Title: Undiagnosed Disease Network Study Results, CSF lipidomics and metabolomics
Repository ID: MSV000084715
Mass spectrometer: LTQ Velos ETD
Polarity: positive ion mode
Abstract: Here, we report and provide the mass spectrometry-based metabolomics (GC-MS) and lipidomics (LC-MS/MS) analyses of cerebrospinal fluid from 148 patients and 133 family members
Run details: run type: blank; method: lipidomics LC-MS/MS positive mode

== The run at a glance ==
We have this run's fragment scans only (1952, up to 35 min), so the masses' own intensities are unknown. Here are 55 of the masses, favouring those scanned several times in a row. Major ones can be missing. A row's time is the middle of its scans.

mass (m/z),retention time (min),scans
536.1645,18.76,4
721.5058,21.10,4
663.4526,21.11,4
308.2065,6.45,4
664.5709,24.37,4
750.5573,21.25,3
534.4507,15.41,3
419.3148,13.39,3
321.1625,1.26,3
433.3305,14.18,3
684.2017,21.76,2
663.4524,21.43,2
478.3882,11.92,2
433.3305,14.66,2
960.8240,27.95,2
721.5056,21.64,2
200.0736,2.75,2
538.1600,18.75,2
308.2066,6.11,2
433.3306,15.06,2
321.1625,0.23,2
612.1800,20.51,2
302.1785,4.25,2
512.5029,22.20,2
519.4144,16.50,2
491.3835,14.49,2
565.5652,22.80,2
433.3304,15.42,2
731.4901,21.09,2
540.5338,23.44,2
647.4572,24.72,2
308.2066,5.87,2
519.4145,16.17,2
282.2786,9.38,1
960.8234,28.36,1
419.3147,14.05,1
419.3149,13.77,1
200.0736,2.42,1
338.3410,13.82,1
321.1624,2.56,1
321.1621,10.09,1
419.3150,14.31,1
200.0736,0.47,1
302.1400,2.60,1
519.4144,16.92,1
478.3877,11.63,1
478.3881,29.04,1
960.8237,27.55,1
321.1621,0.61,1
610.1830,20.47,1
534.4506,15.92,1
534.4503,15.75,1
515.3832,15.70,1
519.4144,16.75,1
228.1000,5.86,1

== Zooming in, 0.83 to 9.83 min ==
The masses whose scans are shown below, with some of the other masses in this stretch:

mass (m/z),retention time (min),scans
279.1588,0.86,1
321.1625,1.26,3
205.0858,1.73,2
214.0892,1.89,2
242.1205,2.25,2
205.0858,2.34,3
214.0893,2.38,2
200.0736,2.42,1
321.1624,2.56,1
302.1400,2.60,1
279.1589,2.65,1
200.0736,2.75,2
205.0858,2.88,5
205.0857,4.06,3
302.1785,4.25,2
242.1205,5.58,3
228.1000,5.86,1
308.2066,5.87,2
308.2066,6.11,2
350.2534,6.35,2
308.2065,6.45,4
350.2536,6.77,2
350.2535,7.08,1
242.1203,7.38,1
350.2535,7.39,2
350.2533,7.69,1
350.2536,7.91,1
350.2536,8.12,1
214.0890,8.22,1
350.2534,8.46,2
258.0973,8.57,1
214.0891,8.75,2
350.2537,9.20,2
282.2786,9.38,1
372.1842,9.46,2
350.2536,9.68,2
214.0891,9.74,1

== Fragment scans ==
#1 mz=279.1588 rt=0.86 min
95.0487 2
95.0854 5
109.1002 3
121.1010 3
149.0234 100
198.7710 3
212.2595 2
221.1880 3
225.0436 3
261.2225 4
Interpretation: Tentatively Dibutyl phthalate, CCCCOC(=O)c1ccccc1C(=O)OCCCC or a related isomer (C16H22O4, [M+H]+). (p = 0.51). Class: Benzene and substituted derivatives.
Peak formulas, by exact mass:
95.0854 C7H11+
149.0234 C8H5O3+

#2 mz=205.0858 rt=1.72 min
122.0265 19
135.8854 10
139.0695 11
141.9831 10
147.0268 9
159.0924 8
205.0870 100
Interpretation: Best ion formula, uncertain: C12H13O3+. This scan alone may not settle the call.

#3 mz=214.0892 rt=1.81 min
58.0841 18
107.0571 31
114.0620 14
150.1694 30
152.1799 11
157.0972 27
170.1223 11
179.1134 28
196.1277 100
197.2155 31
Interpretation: Best ion formula, uncertain: C10H16NO2S+. This scan alone may not settle the call. Much of the strong signal is not assigned to this ion.

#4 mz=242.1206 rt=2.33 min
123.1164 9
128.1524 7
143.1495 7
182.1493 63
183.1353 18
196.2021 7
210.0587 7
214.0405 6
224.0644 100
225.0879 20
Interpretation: Best ion formula, uncertain: C12H20NO2S+. This scan alone may not settle the call. Much of the strong signal is not assigned to this ion.

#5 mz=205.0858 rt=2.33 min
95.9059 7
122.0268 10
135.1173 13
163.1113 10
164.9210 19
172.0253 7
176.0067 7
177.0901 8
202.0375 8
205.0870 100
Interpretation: Best ion formula, uncertain: C12H13O3+. This scan alone may not settle the call.

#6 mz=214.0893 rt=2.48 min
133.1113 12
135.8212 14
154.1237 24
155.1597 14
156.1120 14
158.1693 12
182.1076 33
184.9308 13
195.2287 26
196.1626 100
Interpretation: Best ion formula, uncertain: C10H16NO2S+. This scan alone may not settle the call. Much of the strong signal is not assigned to this ion.

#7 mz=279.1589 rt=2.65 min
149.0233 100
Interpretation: C16H23O4+; most likely C16H22O4 as [M+H]+. No structure assigned. (p = 0.77).
Peak formulas, by exact mass:
149.0233 C8H5O3+

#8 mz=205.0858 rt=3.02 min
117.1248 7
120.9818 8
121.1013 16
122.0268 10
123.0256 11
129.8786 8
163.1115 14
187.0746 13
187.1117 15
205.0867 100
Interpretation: Best ion formula, uncertain: C12H13O3+. This scan alone may not settle the call.

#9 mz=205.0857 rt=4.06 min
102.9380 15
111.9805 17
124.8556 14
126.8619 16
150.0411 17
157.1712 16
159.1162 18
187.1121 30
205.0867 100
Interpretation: Best ion formula, uncertain: C12H13O3+. This scan alone may not settle the call.

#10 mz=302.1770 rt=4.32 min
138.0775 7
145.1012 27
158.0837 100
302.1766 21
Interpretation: C16H21FN5+; most likely C16H20FN5 as [M+H]+. No structure assigned. (p = 0.71).
Peak formulas, by exact mass:
138.0775 C5H8N5+
145.1012 C11H13+
158.0837 C5H9FN5+
302.1766 precursor
Candidates for C16H20FN5 [M+H]+, with the chance of each:
Indaziflam, Cc1ccc2c(c1)C(Nc1nc(N)nc(C(C)F)n1)C(C)C2: 0.31
none of these: 0.69

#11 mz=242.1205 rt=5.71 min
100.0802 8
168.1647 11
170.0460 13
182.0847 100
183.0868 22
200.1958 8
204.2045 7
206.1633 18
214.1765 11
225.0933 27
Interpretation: Losses from the precursor: NH3 to 225.0933.

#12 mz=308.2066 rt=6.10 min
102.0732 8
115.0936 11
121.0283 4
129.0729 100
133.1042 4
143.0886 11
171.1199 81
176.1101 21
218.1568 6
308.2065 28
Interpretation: Formula candidates: C18H30NOS+, score 0.34.

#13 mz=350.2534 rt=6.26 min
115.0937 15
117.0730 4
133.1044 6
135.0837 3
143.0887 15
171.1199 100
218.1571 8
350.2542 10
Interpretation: Formula candidates: C21H36NOS+, score 0.49.

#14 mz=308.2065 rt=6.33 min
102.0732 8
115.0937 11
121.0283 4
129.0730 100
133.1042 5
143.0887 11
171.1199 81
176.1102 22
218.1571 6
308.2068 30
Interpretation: Formula candidates: C18H30NOS+, score 0.32.

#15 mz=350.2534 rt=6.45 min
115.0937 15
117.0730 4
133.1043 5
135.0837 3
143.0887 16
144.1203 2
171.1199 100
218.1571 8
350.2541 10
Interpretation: Formula candidates: C21H36NOS+, score 0.40.

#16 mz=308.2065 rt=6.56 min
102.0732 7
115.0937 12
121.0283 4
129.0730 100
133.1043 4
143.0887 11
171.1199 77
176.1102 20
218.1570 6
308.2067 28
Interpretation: Formula candidates: C18H30NOS+, score 0.31.

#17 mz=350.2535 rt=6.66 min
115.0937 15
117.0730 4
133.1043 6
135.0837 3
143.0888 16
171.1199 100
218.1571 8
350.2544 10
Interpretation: Formula candidates: C21H36NOS+, score 0.33.

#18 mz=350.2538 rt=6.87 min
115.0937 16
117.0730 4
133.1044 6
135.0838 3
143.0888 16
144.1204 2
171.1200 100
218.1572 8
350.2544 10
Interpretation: Formula candidates: C21H36NOS+, score 0.22.

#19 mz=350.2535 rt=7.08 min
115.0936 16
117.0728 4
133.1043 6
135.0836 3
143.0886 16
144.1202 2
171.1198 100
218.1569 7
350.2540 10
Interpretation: Formula candidates: C21H36NOS+, score 0.36.

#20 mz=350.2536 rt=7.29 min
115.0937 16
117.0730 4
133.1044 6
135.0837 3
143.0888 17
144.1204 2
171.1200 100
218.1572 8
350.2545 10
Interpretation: Formula candidates: C21H36NOS+, score 0.30.

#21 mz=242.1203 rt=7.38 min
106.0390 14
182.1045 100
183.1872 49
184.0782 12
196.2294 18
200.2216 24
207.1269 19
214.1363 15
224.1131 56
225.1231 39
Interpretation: Not annotated.

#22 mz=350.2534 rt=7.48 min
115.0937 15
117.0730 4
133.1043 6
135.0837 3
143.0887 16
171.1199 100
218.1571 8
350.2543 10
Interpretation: Formula candidates: C21H36NOS+, score 0.37.

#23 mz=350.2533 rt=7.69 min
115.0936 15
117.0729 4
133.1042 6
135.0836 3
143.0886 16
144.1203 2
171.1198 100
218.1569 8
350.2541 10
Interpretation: Formula candidates: C21H36NOS+, score 0.51. The first would be C21H35NOS as [M+H]+. Assuming C21H36NOS+: peaks explained: 218.1569 C11H24NOS+, 171.1198 C10H19S+, 143.0886 C8H15S+, 133.1042 C7H17S+, 117.0729 C6H13S+.

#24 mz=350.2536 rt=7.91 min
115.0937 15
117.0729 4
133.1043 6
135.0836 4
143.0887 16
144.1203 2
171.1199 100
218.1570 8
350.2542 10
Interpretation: Formula candidates: C21H36NOS+, score 0.30.

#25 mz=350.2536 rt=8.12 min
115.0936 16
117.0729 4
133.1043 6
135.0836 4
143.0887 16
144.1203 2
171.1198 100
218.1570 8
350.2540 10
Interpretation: Formula candidates: C21H36NOS+, score 0.34.

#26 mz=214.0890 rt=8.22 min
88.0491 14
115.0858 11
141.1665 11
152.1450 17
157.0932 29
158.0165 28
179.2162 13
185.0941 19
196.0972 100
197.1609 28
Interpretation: No annotation.

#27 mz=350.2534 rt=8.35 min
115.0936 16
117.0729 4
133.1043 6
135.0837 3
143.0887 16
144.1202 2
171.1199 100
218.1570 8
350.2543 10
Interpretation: Formula candidates: C21H36NOS+, score 0.41.

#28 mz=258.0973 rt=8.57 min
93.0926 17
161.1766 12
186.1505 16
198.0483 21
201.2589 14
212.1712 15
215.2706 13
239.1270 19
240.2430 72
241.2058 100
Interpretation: Not annotated.

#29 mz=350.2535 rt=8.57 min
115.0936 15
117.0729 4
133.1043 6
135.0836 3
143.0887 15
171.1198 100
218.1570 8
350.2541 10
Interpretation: Formula candidates: C21H36NOS+, score 0.39.

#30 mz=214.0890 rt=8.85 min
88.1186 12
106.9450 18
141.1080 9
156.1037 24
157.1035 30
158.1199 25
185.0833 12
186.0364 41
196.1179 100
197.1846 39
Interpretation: No annotation.

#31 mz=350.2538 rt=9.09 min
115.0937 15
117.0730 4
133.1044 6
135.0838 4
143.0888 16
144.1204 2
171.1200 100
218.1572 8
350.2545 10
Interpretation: Formula candidates: C21H36NOS+, score 0.22.

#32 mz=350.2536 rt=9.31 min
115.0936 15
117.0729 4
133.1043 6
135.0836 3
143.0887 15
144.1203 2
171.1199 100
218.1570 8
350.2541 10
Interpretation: Formula candidates: C21H36NOS+, score 0.33.

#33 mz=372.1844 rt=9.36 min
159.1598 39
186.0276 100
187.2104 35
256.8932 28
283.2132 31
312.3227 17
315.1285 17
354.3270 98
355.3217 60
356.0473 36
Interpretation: By mass alone: 159.1598 C7H19N4+.

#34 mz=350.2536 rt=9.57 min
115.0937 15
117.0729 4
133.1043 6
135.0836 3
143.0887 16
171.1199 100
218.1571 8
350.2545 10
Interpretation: Formula candidates: C21H36NOS+, score 0.34.

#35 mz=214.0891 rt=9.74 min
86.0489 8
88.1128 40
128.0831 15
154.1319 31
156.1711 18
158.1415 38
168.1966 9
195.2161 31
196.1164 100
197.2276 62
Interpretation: By mass alone: 88.1128 C5H14N+.

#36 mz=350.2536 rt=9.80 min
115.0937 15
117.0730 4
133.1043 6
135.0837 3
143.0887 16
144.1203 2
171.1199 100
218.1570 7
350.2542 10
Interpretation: Formula candidates: C21H36NOS+, score 0.31.

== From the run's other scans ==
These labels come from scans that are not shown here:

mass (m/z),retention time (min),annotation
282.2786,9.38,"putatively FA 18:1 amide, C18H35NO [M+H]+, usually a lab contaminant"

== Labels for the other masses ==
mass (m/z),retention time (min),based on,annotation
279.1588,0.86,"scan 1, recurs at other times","tentatively Dibutyl phthalate or an isomer, C16H22O4 [M+H]+, usually a lab contaminant (perhaps background, or a peak's tail)"
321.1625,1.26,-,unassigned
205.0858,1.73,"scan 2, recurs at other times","tentatively C12H13O3+ (perhaps background, or a peak's tail)"
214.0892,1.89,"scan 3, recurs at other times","tentatively C10H16NO2S+ (the spectrum may be mixed) (perhaps background, or a peak's tail)"
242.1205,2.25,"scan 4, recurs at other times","tentatively C12H20NO2S+ (the spectrum may be mixed) (perhaps background, or a peak's tail)"
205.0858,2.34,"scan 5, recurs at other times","tentatively C12H13O3+ (perhaps background, or a peak's tail)"
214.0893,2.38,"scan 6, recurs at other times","tentatively C10H16NO2S+ (the spectrum may be mixed) (perhaps background, or a peak's tail)"
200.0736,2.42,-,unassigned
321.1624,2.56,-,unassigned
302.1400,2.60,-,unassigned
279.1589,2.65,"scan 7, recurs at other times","probably C16H22O4 [M+H]+ (perhaps background, or a peak's tail)"
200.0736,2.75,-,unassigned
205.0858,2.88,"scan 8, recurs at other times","tentatively C12H13O3+ (perhaps background, or a peak's tail)"
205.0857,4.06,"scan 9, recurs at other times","tentatively C12H13O3+ (perhaps background, or a peak's tail)"
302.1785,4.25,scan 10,probably C16H20FN5 [M+H]+
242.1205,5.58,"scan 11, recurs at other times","unassigned (perhaps background, or a peak's tail)"
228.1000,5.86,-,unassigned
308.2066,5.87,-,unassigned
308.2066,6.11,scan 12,unassigned
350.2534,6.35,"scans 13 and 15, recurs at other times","unassigned (perhaps background, or a peak's tail)"
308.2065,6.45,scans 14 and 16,unassigned
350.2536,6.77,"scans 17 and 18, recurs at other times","unassigned (perhaps background, or a peak's tail)"
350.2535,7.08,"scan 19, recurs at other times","unassigned (perhaps background, or a peak's tail)"
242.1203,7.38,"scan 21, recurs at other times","unassigned (perhaps background, or a peak's tail)"
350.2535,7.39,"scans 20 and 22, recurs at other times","unassigned (perhaps background, or a peak's tail)"
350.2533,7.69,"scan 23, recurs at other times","unassigned (perhaps background, or a peak's tail)"
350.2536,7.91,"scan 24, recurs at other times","unassigned (perhaps background, or a peak's tail)"
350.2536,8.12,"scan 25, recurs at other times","unassigned (perhaps background, or a peak's tail)"
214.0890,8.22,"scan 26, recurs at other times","unassigned (perhaps background, or a peak's tail)"
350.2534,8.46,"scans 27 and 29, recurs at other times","unassigned (perhaps background, or a peak's tail)"
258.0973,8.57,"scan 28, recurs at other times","unassigned (perhaps background, or a peak's tail)"
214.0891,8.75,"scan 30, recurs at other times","unassigned (perhaps background, or a peak's tail)"
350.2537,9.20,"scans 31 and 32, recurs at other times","unassigned (perhaps background, or a peak's tail)"
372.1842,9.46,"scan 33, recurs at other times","unassigned (perhaps background, or a peak's tail)"
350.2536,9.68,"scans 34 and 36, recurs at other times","unassigned (perhaps background, or a peak's tail)"
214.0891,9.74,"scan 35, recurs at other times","unassigned (perhaps background, or a peak's tail)"